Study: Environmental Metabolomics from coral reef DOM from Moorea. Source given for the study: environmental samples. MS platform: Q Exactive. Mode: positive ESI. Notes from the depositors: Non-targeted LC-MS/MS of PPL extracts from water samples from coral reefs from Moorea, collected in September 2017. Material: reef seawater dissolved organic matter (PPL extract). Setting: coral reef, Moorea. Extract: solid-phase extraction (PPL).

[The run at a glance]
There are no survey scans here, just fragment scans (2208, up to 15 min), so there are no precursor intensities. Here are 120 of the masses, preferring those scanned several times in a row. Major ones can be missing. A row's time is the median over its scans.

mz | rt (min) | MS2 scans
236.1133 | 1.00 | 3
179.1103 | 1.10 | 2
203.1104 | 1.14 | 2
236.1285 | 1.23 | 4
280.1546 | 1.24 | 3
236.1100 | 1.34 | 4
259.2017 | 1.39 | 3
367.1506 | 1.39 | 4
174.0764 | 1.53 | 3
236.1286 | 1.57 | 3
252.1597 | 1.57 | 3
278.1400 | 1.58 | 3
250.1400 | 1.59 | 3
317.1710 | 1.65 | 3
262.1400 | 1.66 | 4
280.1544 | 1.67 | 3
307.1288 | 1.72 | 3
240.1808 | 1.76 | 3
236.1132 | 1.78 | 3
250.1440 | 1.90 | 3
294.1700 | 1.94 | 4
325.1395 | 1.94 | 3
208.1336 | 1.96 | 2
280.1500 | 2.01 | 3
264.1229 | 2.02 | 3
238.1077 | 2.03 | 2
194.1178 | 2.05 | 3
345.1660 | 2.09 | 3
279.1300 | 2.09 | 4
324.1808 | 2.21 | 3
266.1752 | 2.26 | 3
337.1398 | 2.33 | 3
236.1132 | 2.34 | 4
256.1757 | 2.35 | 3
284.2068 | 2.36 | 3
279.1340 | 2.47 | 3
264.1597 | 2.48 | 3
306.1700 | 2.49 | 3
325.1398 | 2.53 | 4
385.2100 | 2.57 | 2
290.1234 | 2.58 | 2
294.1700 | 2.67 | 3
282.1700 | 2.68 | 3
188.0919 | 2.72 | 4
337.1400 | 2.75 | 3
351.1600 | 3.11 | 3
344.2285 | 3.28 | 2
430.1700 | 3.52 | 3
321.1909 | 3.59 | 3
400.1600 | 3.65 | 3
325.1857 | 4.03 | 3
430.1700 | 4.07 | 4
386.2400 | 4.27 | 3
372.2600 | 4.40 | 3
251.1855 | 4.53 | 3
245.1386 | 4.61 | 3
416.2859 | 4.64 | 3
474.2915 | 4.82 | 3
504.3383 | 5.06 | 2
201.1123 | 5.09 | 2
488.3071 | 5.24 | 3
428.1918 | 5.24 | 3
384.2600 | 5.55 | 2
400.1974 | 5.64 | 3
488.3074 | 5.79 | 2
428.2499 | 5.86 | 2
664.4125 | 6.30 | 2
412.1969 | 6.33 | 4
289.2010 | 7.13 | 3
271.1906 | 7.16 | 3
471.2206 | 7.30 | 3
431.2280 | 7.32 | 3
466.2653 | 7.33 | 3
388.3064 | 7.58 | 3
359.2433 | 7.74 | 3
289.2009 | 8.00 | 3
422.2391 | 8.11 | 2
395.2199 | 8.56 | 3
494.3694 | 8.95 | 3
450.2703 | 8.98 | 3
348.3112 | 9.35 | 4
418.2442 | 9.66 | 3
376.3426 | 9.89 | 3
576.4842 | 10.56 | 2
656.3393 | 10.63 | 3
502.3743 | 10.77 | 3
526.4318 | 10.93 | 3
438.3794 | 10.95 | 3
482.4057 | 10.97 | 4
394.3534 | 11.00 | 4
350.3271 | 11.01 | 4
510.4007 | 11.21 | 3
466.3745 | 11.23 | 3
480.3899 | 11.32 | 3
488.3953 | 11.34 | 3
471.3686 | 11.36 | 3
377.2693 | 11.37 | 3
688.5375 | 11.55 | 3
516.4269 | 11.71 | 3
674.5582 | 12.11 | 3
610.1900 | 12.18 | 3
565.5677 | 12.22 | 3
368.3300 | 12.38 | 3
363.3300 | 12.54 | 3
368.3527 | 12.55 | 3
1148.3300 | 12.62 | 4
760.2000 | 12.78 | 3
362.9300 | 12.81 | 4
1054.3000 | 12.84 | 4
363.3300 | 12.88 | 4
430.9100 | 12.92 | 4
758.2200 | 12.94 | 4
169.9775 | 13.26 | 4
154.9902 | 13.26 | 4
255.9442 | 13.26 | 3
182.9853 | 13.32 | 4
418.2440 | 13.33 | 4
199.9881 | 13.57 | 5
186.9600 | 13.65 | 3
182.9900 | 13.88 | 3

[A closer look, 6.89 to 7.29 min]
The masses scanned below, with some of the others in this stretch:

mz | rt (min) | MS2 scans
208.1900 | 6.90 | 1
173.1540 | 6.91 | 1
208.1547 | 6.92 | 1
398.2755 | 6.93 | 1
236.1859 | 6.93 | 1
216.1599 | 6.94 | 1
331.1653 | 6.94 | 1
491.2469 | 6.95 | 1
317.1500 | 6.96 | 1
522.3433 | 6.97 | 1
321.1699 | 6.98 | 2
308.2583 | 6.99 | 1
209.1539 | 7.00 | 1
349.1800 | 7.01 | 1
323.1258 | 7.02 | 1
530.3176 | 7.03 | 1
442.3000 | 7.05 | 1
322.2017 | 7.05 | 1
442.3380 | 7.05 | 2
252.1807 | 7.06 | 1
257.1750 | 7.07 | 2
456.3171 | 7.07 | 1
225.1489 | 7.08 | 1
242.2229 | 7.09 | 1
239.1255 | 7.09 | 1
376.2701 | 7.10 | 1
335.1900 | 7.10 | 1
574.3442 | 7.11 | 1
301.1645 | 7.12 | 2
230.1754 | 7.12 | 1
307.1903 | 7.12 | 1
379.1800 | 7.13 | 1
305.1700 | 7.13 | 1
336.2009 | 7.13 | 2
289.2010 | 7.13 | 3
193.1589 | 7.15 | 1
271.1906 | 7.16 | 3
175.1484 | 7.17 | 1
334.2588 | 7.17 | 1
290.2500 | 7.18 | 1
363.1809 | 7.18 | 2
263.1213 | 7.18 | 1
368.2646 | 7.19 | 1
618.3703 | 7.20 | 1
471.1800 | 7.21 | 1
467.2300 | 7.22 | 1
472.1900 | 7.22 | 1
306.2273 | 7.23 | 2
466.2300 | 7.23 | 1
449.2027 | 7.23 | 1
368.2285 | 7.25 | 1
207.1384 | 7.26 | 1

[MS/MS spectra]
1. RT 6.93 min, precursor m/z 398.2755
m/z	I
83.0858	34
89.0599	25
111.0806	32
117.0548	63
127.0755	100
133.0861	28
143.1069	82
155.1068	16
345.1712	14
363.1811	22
Likely formula C18H36O8 ([M+NH4]+, ion C18H40NO8+).
Peak formulas, by exact mass:
  m/z 155.1068 C9H15O2+
  m/z 143.1069 C8H15O2+
  m/z 133.0861 C6H13O3+
  m/z 127.0755 C7H11O2+
  m/z 117.0548 C5H9O3+
  m/z 111.0806 C7H11O+
  m/z 89.0599 C4H9O2+
  m/z 83.0858 C6H11+

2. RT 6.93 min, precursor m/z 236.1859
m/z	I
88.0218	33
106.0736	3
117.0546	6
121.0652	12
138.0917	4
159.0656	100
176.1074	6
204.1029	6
Formula: undetermined. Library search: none.

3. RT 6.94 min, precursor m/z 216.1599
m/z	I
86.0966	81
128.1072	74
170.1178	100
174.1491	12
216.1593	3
[M+H]+ of C11H21NO3: Ethyl 3-(N-butylacetamido)propionate, CCCCN(CCC(=O)OCC)C(C)=O. Class: Carboxylic acids and derivatives.
Peak formulas, by exact mass:
  m/z 216.1593 C11H22NO3+ (precursor)
  m/z 174.1491 C9H20NO2+ loss of C2H2O
  m/z 170.1178 C9H16NO2+ loss of C2H6O
  m/z 128.1072 C7H14NO+ from *CN(CCCC)C(C)=O
  m/z 86.0966 C5H12N+
Structure candidates for C11H21NO3 [M+H]+, most likely first:
  Ethyl 3-(N-butylacetamido)propionate, CCCCN(CCC(=O)OCC)C(C)=O 0.96
  not listed 0.04

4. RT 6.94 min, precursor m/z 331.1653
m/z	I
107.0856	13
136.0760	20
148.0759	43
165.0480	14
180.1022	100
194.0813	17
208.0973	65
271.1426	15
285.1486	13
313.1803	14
Ion formula C18H23N2O4+; adduct and structure open.
Peak formulas, by exact mass:
  m/z 208.0973 C11H14NO3+
  m/z 194.0813 C10H12NO3+
  m/z 180.1022 C10H14NO2+
  m/z 148.0759 C9H10NO+
  m/z 136.0760 C8H10NO+
  m/z 107.0856 C8H11+

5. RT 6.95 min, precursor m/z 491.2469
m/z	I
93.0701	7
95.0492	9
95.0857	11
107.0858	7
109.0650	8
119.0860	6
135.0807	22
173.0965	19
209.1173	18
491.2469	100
Likely formula C21H40O11 ([M+Na]+, ion C21H40NaO11+). Class: Carboxylic acids and derivatives. Another ion of the same compound would help confirm this.
Peak formulas, by exact mass:
  m/z 491.2469 C21H40NaO11+ (precursor)
  m/z 209.1173 C12H17O3+
  m/z 173.0965 C12H13O+
  m/z 135.0807 C9H11O+
  m/z 119.0860 C9H11+
  m/z 109.0650 C7H9O+
  m/z 107.0858 C8H11+
  m/z 95.0857 C7H11+
  m/z 95.0492 C6H7O+
  m/z 93.0701 C7H9+

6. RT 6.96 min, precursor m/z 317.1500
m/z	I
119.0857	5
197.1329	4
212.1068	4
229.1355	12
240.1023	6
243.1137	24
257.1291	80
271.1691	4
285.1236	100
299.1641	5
Likely formula C17H20N2O4 ([M+H]+, ion C17H21N2O4+).
Peak formulas, by exact mass:
  m/z 285.1236 C16H17N2O3+ loss of CH4O
  m/z 257.1291 C15H17N2O2+ loss of C2H4O2
  m/z 243.1137 C14H15N2O2+ loss of C3H6O2
  m/z 240.1023 C15H14NO2+ loss of C2H7NO2
  m/z 212.1068 C14H14NO+
  m/z 197.1329 C15H17+
  m/z 119.0857 C9H11+

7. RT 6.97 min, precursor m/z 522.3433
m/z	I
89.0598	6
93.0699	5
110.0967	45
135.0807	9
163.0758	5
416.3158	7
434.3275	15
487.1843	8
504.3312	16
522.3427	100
Ion formula C29H48NO7+; adduct and structure open.
Peak formulas, by exact mass:
  m/z 522.3427 C29H48NO7+ (precursor)
  m/z 504.3312 C29H46NO6+ loss of H2O
  m/z 434.3275 C26H44NO4+ loss of C3H4O3
  m/z 416.3158 C26H42NO3+
  m/z 163.0758 C10H11O2+
  m/z 135.0807 C9H11O+
  m/z 110.0967 C7H12N+
  m/z 93.0699 C7H9+

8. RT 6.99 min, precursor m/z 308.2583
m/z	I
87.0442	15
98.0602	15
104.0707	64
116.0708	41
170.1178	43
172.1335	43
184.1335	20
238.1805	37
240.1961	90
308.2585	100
Ion formula C19H34NO2+; adduct and structure open.
Peak formulas, by exact mass:
  m/z 308.2585 C19H34NO2+ (precursor)
  m/z 240.1961 C14H26NO2+ loss of C5H8
  m/z 238.1805 C14H24NO2+ loss of C5H10
  m/z 184.1335 C10H18NO2+
  m/z 172.1335 C9H18NO2+
  m/z 170.1178 C9H16NO2+
  m/z 116.0708 C5H10NO2+
  m/z 104.0707 C4H10NO2+
  m/z 98.0602 C5H8NO+
  m/z 87.0442 C4H7O2+

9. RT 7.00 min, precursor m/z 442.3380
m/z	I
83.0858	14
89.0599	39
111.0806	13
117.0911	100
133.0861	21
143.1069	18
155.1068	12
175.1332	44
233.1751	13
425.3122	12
[M+NH4]+ of C21H44O8; best candidate, uncertain: PPG (7), CC(O)COC(C)COC(C)COC(C)COC(C)COC(C)COC(C)CO.
Peak formulas, by exact mass:
  m/z 425.3122 C21H45O8+ loss of NH3
  m/z 233.1751 C12H25O4+
  m/z 175.1332 C9H19O3+
  m/z 155.1068 C9H15O2+
  m/z 143.1069 C8H15O2+
  m/z 133.0861 C6H13O3+
  m/z 117.0911 C6H13O2+
  m/z 111.0806 C7H11O+
  m/z 89.0599 C4H9O2+
  m/z 83.0858 C6H11+
Structure candidates for C21H44O8 [M+NH4]+, most likely first:
  PPG (7), CC(O)COC(C)COC(C)COC(C)COC(C)COC(C)COC(C)CO 0.69
  CC(O)COCC(C)OCC(C)OCC(C)OCC(C)OCC(C)OCC(C)O 0.04
  not listed 0.27

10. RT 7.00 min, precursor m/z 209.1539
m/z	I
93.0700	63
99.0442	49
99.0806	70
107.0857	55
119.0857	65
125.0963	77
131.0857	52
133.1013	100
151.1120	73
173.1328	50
Ion formula C13H21O2+; adduct and structure open.
Peak formulas, by exact mass:
  m/z 173.1328 C13H17+ loss of 2 H2O
  m/z 151.1120 C10H15O+ loss of C3H6O
  m/z 133.1013 C10H13+ loss of C3H8O2
  m/z 131.0857 C10H11+
  m/z 125.0963 C8H13O+ loss of C5H8O
  m/z 119.0857 C9H11+ loss of C4H10O2
  m/z 107.0857 C8H11+
  m/z 99.0806 C6H11O+
  m/z 99.0442 C5H7O2+
  m/z 93.0700 C7H9+

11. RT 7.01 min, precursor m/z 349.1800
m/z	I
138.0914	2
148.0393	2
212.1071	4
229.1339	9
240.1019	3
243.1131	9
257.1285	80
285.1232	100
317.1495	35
Reads as metal adduct ion.

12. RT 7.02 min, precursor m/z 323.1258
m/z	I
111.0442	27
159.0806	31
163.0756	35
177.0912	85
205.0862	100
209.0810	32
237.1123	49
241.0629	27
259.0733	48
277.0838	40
Tentative composition C15H24KO5+.
Peak formulas, by exact mass:
  m/z 277.0838 C13H18KO4+ loss of C2H6O
  m/z 259.0733 C13H16KO3+
  m/z 241.0629 C13H14KO2+
  m/z 237.1123 C13H17O4+
  m/z 209.0810 C11H13O4+
  m/z 205.0862 C12H13O3+
  m/z 177.0912 C11H13O2+
  m/z 163.0756 C10H11O2+
  m/z 159.0806 C11H11O+
  m/z 111.0442 C6H7O2+

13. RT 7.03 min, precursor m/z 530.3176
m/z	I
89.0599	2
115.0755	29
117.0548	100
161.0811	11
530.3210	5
Likely formula C23H44O12 ([M+NH4]+, ion C23H48NO12+).
Peak formulas, by exact mass:
  m/z 530.3210 C23H48NO12+ (precursor)
  m/z 161.0811 C7H13O4+
  m/z 117.0548 C5H9O3+
  m/z 115.0755 C6H11O2+
Structure candidates, most likely first:
  C=COCCOCCOCCOCCOCCOCCOCCOCCOCCOCC(=O)OC as [M+NH4]+ 0.39
  COC(=O)COCCOCCOCCOCCOCCOCCOCCOCCOCCOCCN as [M+H]+ 0.03
  COC(=O)COCCOCCOCCOCCOCCOCCOCCOCC(=O)OC(C)(C)C as [M+NH4]+ 0.03
  not listed 0.55

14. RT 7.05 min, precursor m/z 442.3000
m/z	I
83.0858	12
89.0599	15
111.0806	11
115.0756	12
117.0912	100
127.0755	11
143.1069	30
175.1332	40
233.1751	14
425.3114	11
Likely formula C20H40O9 ([M+NH4]+, ion C20H44NO9+).
Peak formulas, by exact mass:
  m/z 233.1751 C12H25O4+
  m/z 175.1332 C9H19O3+
  m/z 143.1069 C8H15O2+
  m/z 127.0755 C7H11O2+
  m/z 117.0912 C6H13O2+
  m/z 115.0756 C6H11O2+
  m/z 111.0806 C7H11O+
  m/z 89.0599 C4H9O2+
  m/z 83.0858 C6H11+

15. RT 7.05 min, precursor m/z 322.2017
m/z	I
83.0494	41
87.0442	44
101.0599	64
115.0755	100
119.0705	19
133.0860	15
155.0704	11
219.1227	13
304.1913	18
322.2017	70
Ion formula C18H28NO4+; adduct and structure open.
Peak formulas, by exact mass:
  m/z 322.2017 C18H28NO4+ (precursor)
  m/z 304.1913 C18H26NO3+ loss of H2O
  m/z 155.0704 C8H11O3+
  m/z 119.0705 C5H11O3+
  m/z 115.0755 C6H11O2+
  m/z 101.0599 C5H9O2+
  m/z 87.0442 C4H7O2+
  m/z 83.0494 C5H7O+

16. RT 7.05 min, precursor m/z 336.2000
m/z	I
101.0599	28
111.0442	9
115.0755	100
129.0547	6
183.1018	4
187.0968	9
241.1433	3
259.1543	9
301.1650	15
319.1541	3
Tentative composition C13H31NNaO7+. Another ion of the same compound would help confirm this.
Peak formulas, by exact mass:
  m/z 259.1543 C13H23O5+
  m/z 129.0547 C6H9O3+
  m/z 115.0755 C6H11O2+
  m/z 111.0442 C6H7O2+
  m/z 101.0599 C5H9O2+

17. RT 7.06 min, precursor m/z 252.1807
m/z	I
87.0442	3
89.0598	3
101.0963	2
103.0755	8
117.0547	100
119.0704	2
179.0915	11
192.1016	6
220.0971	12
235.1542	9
Ion formula C11H26NO5+; adduct and structure open.
Peak formulas, by exact mass:
  m/z 235.1542 C11H23O5+ loss of NH3
  m/z 179.0915 C7H15O5+ loss of C4H11N
  m/z 117.0547 C5H9O3+
  m/z 103.0755 C5H11O2+

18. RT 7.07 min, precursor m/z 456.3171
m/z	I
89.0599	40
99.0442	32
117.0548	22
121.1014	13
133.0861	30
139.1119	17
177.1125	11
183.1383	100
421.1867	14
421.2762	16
Likely formula C21H42O9 ([M+NH4]+, ion C21H46NO9+).
Peak formulas, by exact mass:
  m/z 183.1383 C11H19O2+
  m/z 177.1125 C8H17O4+
  m/z 139.1119 C9H15O+
  m/z 133.0861 C6H13O3+
  m/z 121.1014 C9H13+
  m/z 117.0548 C5H9O3+
  m/z 99.0442 C5H7O2+
  m/z 89.0599 C4H9O2+

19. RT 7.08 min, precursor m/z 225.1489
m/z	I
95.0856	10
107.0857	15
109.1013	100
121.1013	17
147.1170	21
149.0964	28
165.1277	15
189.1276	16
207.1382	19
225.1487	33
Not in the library, but it fragments like 7-methylidene-10-oxo-4-propan-2-ylundec-5-enoic acid (C=C(C=CC(CCC(=O)O)C(C)C)CCC(C)=O) offset by -28.0313 = -C2H4. So [M+H]+ of C13H20O3. The link is tentative.
Peak formulas, by exact mass:
  m/z 225.1487 C13H21O3+ (precursor)
  m/z 207.1382 C13H19O2+ loss of H2O
  m/z 189.1276 C13H17O+ loss of 2 H2O
  m/z 165.1277 C11H17O+ loss of C2H4O2
  m/z 149.0964 C10H13O+ loss of C3H8O2
  m/z 147.1170 C11H15+ loss of C2H6O3
  m/z 121.1013 C9H13+
  m/z 109.1013 C8H13+
  m/z 107.0857 C8H11+
  m/z 95.0856 C7H11+

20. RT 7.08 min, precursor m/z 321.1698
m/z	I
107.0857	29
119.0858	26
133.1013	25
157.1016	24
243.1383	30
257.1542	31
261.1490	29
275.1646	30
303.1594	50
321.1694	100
Likely formula C18H24O5 ([M+H]+, ion C18H25O5+).
Peak formulas, by exact mass:
  m/z 321.1694 C18H25O5+ (precursor)
  m/z 303.1594 C18H23O4+ loss of H2O
  m/z 275.1646 C17H23O3+ loss of CH2O2
  m/z 261.1490 C16H21O3+ loss of C2H4O2
  m/z 257.1542 C17H21O2+ loss of CH2O2 + H2O
  m/z 243.1383 C16H19O2+ loss of C2H6O3
  m/z 157.1016 C12H13+
  m/z 133.1013 C10H13+
  m/z 119.0858 C9H11+
  m/z 107.0857 C8H11+

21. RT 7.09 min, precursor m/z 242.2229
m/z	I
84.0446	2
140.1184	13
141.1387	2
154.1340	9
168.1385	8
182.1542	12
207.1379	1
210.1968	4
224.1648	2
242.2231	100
Likely formula C13H27N3O ([M+H]+, ion C13H28N3O+).
Peak formulas, by exact mass:
  m/z 242.2231 C13H28N3O+ (precursor)
  m/z 210.1968 C12H24N3+ loss of CH4O
  m/z 182.1542 C11H20NO+ loss of C2H8N2
  m/z 168.1385 C10H18NO+ loss of C3H10N2
  m/z 154.1340 C8H16N3+ loss of C5H12O
  m/z 141.1387 C8H17N2+
  m/z 140.1184 C7H14N3+
  m/z 84.0446 C4H6NO+

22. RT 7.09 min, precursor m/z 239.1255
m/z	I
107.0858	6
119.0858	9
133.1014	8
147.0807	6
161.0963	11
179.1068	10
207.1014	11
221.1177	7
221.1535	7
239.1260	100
Likely formula C11H20O4 ([M+Na]+, ion C11H20NaO4+). This scan alone may not settle the call.
Peak formulas, by exact mass:
  m/z 239.1260 C11H20NaO4+ (precursor)
  m/z 179.1068 C11H15O2+
  m/z 161.0963 C11H13O+
  m/z 147.0807 C10H11O+
  m/z 133.1014 C10H13+
  m/z 119.0858 C9H11+
  m/z 107.0858 C8H11+

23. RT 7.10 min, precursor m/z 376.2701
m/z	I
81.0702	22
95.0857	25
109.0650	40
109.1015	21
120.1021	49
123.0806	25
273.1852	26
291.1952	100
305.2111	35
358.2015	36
Ion formula C19H38NO6+; adduct and structure open.
Peak formulas, by exact mass:
  m/z 305.2111 C19H29O3+
  m/z 291.1952 C18H27O3+
  m/z 273.1852 C18H25O2+
  m/z 123.0806 C8H11O+
  m/z 109.1015 C8H13+
  m/z 109.0650 C7H9O+
  m/z 95.0857 C7H11+
  m/z 81.0702 C6H9+

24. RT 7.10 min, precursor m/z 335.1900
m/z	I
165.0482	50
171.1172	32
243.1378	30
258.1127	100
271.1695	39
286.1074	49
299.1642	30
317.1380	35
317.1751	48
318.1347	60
By mass alone: 171.1172 C13H15+. Formula: undetermined. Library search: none.

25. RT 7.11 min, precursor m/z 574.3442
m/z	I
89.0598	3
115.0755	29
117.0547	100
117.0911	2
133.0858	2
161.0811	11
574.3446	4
Likely formula C25H48O13 ([M+NH4]+, ion C25H52NO13+). Class: Carboxylic acids and derivatives.
Peak formulas, by exact mass:
  m/z 574.3446 C25H52NO13+ (precursor)
  m/z 161.0811 C7H13O4+
  m/z 117.0547 C5H9O3+
  m/z 115.0755 C6H11O2+
Structure candidates, most likely first:
  C=COCCOCCOCCOCCOCCOCCOCCOCCOCCOCCOCC(=O)OC as [M+NH4]+ 0.42
  CCCC(=O)OCCOCCOCCOCCOCCOCCOCCOCCOCCOCC(=O)OC as [M+NH4]+ 0.08
  C=COCCOCCOCCOCCOCCOCCOCCOCCOCCOCCOCCC(=O)O as [M+NH4]+ 0.08
  COC(=O)COCCOCCOCCOCCOCCOCCOCCOCCOCC(=O)OC(C)(C)C as [M+NH4]+ 0.04
  COC(=O)COCCOCCOCCOCCOCCOCCOCCOCCOCCOCCOCCN as [M+H]+ 0.04
  not listed 0.34

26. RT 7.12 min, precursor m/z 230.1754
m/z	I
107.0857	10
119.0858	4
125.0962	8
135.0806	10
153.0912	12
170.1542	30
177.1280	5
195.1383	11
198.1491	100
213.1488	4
Ion formula C12H24NO3+; adduct and structure open.
Peak formulas, by exact mass:
  m/z 213.1488 C12H21O3+ loss of NH3
  m/z 198.1491 C11H20NO2+ loss of CH4O
  m/z 195.1383 C12H19O2+ loss of H2O + NH3
  m/z 177.1280 C12H17O+ loss of 2 H2O + NH3
  m/z 170.1542 C10H20NO+ loss of C2H4O2
  m/z 153.0912 C9H13O2+
  m/z 135.0806 C9H11O+
  m/z 125.0962 C8H13O+
  m/z 119.0858 C9H11+
  m/z 107.0857 C8H11+

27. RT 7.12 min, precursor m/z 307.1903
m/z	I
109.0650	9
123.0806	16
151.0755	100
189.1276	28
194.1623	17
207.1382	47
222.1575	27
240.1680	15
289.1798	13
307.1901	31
Ion formula C18H27O4+; adduct and structure open.
Peak formulas, by exact mass:
  m/z 307.1901 C18H27O4+ (precursor)
  m/z 289.1798 C18H25O3+ loss of H2O
  m/z 207.1382 C13H19O2+
  m/z 189.1276 C13H17O+
  m/z 151.0755 C9H11O2+
  m/z 123.0806 C8H11O+
  m/z 109.0650 C7H9O+

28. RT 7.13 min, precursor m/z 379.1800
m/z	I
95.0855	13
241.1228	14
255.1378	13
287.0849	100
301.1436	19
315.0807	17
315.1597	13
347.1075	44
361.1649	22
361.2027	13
By mass alone: 95.0855 C7H11+. Formula: undetermined. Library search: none.

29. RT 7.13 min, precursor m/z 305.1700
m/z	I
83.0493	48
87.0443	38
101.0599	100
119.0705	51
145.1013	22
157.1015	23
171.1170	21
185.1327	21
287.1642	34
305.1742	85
By mass alone: 171.1170 C13H15+, 157.1015 C12H13+, 145.1013 C11H13+, 119.0705 C5H11O3+, 101.0599 C5H9O2+, 87.0443 C4H7O2+, 83.0493 C5H7O+. Formula: undetermined. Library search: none.

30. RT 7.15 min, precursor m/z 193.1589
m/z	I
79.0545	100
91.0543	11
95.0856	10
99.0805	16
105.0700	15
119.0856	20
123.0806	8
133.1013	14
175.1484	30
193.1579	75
Ion formula C13H21O+; adduct and structure open.
Peak formulas, by exact mass:
  m/z 193.1579 C13H21O+ (precursor)
  m/z 175.1484 C13H19+ loss of H2O
  m/z 133.1013 C10H13+ loss of C3H8O
  m/z 123.0806 C8H11O+ loss of C5H10
  m/z 119.0856 C9H11+ loss of C4H10O
  m/z 105.0700 C8H9+ loss of C5H12O
  m/z 99.0805 C6H11O+ loss of C7H10
  m/z 95.0856 C7H11+ loss of C6H10O
  m/z 91.0543 C7H7+
  m/z 79.0545 C6H7+

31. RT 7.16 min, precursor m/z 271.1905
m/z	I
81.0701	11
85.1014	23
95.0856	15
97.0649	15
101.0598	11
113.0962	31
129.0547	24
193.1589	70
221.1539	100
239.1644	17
Likely formula C15H26O4 ([M+H]+, ion C15H27O4+).
Peak formulas, by exact mass:
  m/z 239.1644 C14H23O3+ loss of CH4O
  m/z 221.1539 C14H21O2+
  m/z 193.1589 C13H21O+ loss of C2H6O3
  m/z 129.0547 C6H9O3+
  m/z 113.0962 C7H13O+
  m/z 101.0598 C5H9O2+
  m/z 97.0649 C6H9O+
  m/z 95.0856 C7H11+
  m/z 85.1014 C6H13+
  m/z 81.0701 C6H9+

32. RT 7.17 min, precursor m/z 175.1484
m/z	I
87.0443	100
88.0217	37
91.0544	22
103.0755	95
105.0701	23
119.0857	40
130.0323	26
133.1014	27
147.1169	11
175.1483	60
Ion formula C13H19+; adduct and structure open. Some main peaks are unassigned, so the spectrum may be mixed.

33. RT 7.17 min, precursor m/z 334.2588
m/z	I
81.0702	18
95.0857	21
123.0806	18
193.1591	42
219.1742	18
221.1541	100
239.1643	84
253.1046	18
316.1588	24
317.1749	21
Likely formula C17H32O5 ([M+NH4]+, ion C17H36NO5+). This scan alone may not settle the call.
Peak formulas, by exact mass:
  m/z 239.1643 C14H23O3+
  m/z 221.1541 C14H21O2+
  m/z 219.1742 C15H23O+
  m/z 123.0806 C8H11O+
  m/z 95.0857 C7H11+
  m/z 81.0702 C6H9+

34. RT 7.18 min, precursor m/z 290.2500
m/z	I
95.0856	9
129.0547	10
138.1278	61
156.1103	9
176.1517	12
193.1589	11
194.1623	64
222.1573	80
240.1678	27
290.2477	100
Formula: undetermined. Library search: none.

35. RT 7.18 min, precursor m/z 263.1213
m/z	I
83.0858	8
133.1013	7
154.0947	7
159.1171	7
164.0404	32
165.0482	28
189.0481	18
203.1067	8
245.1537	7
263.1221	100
By mass alone: 159.1171 C12H15+, 133.1013 C10H13+, 83.0858 C6H11+. Tentative formulas, best first: C14H19N2OS+ 0.42. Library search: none.

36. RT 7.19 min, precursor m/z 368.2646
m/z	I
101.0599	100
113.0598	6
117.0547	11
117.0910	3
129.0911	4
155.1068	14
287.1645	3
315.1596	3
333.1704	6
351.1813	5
Tentative composition C17H38NO7+.
Peak formulas, by exact mass:
  m/z 155.1068 C9H15O2+
  m/z 129.0911 C7H13O2+
  m/z 117.0547 C5H9O3+
  m/z 113.0598 C6H9O2+
  m/z 101.0599 C5H9O2+

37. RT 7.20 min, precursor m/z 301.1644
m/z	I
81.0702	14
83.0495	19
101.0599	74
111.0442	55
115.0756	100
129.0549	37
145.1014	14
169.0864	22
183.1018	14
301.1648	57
Ion formula C15H25O6+; adduct and structure open. Another ion of the same compound would help confirm this.
Peak formulas, by exact mass:
  m/z 301.1648 C15H25O6+ (precursor)
  m/z 183.1018 C10H15O3+
  m/z 169.0864 C9H13O3+
  m/z 145.1014 C11H13+
  m/z 129.0549 C6H9O3+
  m/z 115.0756 C6H11O2+
  m/z 111.0442 C6H7O2+
  m/z 101.0599 C5H9O2+
  m/z 83.0495 C5H7O+
  m/z 81.0702 C6H9+

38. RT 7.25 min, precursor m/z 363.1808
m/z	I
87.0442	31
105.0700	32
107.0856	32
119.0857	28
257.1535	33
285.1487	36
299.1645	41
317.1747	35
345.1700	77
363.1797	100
Likely formula C20H26O6 ([M+H]+, ion C20H27O6+).
Peak formulas, by exact mass:
  m/z 363.1797 C20H27O6+ (precursor)
  m/z 345.1700 C20H25O5+ loss of H2O
  m/z 317.1747 C19H25O4+ loss of CH2O2
  m/z 299.1645 C19H23O3+ loss of CH2O2 + H2O
  m/z 285.1487 C18H21O3+ loss of C2H6O3
  m/z 257.1535 C17H21O2+
  m/z 119.0857 C9H11+
  m/z 107.0856 C8H11+
  m/z 105.0700 C8H9+
  m/z 87.0442 C4H7O2+

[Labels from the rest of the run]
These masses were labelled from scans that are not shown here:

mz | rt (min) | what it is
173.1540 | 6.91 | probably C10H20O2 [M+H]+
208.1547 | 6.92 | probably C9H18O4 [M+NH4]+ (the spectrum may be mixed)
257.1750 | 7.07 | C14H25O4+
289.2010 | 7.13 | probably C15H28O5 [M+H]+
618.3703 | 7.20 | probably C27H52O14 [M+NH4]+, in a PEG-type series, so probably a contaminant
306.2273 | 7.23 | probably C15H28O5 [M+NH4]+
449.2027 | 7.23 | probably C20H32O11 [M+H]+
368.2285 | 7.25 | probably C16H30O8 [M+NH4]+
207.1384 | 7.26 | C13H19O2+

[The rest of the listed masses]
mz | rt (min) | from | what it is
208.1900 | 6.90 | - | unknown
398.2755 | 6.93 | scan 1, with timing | probably [2M+NH4]+ of the molecule that gives 208.1547 (C9H18O4)
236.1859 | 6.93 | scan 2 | unknown
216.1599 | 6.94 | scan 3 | Ethyl 3-(N-butylacetamido)propionate, C11H21NO3 [M+H]+
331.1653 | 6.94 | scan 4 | C18H23N2O4+
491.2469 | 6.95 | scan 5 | probably C21H40O11 [M+Na]+
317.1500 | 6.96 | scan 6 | probably C17H20N2O4 [M+H]+
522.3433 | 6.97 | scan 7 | C29H48NO7+
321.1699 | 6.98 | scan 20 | probably C18H24O5 [M+H]+
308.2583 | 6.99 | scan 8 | C19H34NO2+
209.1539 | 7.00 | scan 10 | C13H21O2+
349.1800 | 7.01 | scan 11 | probably a metal adduct ion
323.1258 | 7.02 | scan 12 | tentatively C15H24KO5+
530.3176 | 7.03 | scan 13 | probably C23H44O12 [M+NH4]+, in a PEG-type series, so probably a contaminant
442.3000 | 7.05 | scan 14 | probably C20H40O9 [M+NH4]+
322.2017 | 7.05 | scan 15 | C18H28NO4+
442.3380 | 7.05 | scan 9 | tentatively PPG (7), C21H44O8 [M+NH4]+, usually a lab contaminant
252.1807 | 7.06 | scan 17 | C11H26NO5+
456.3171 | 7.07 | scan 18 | probably C21H42O9 [M+NH4]+
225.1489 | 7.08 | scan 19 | probably C13H20O3 [M+H]+
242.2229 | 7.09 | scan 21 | probably C13H27N3O [M+H]+
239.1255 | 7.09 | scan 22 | probably C11H20O4 [M+Na]+
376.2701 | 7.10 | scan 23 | C19H38NO6+
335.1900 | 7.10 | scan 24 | unknown
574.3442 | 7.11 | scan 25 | probably C25H48O13 [M+NH4]+, in a PEG-type series, so probably a contaminant
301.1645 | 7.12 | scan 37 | probably C15H25O6+
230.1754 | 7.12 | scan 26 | C12H24NO3+
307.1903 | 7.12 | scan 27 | C18H27O4+
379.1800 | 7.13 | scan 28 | unknown
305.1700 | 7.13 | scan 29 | unknown
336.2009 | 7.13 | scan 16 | tentatively C13H31NNaO7+
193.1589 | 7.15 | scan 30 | C13H21O+
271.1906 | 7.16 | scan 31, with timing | probably [M+H-H2O]+ of the molecule that gives 289.2010 (C15H28O5)
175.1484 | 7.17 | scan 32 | probably C13H19+ (the spectrum may be mixed)
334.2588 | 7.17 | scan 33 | probably C17H32O5 [M+NH4]+
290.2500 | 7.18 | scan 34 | unknown
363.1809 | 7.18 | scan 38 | probably C20H26O6 [M+H]+
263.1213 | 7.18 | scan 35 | unknown
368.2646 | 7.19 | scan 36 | tentatively C17H38NO7+
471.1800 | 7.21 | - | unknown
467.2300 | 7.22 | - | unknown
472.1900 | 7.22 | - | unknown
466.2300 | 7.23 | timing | probably [M+NH4]+ of the molecule that gives 449.2027 (C20H32O11)

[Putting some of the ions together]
- At 6.92 min, 2 masses probably come from one molecule, C9H18O4: 208.1547 [M+NH4]+ and 398.2755 [2M+NH4]+.
- At 7.13 min, 2 masses probably come from one molecule, C15H28O5: 289.2010 [M+H]+ and 271.1906 [M+H-H2O]+.
- At 7.23 min, 2 masses probably come from one molecule, C20H32O11: 449.2027 [M+H]+ and 466.2300 [M+NH4]+.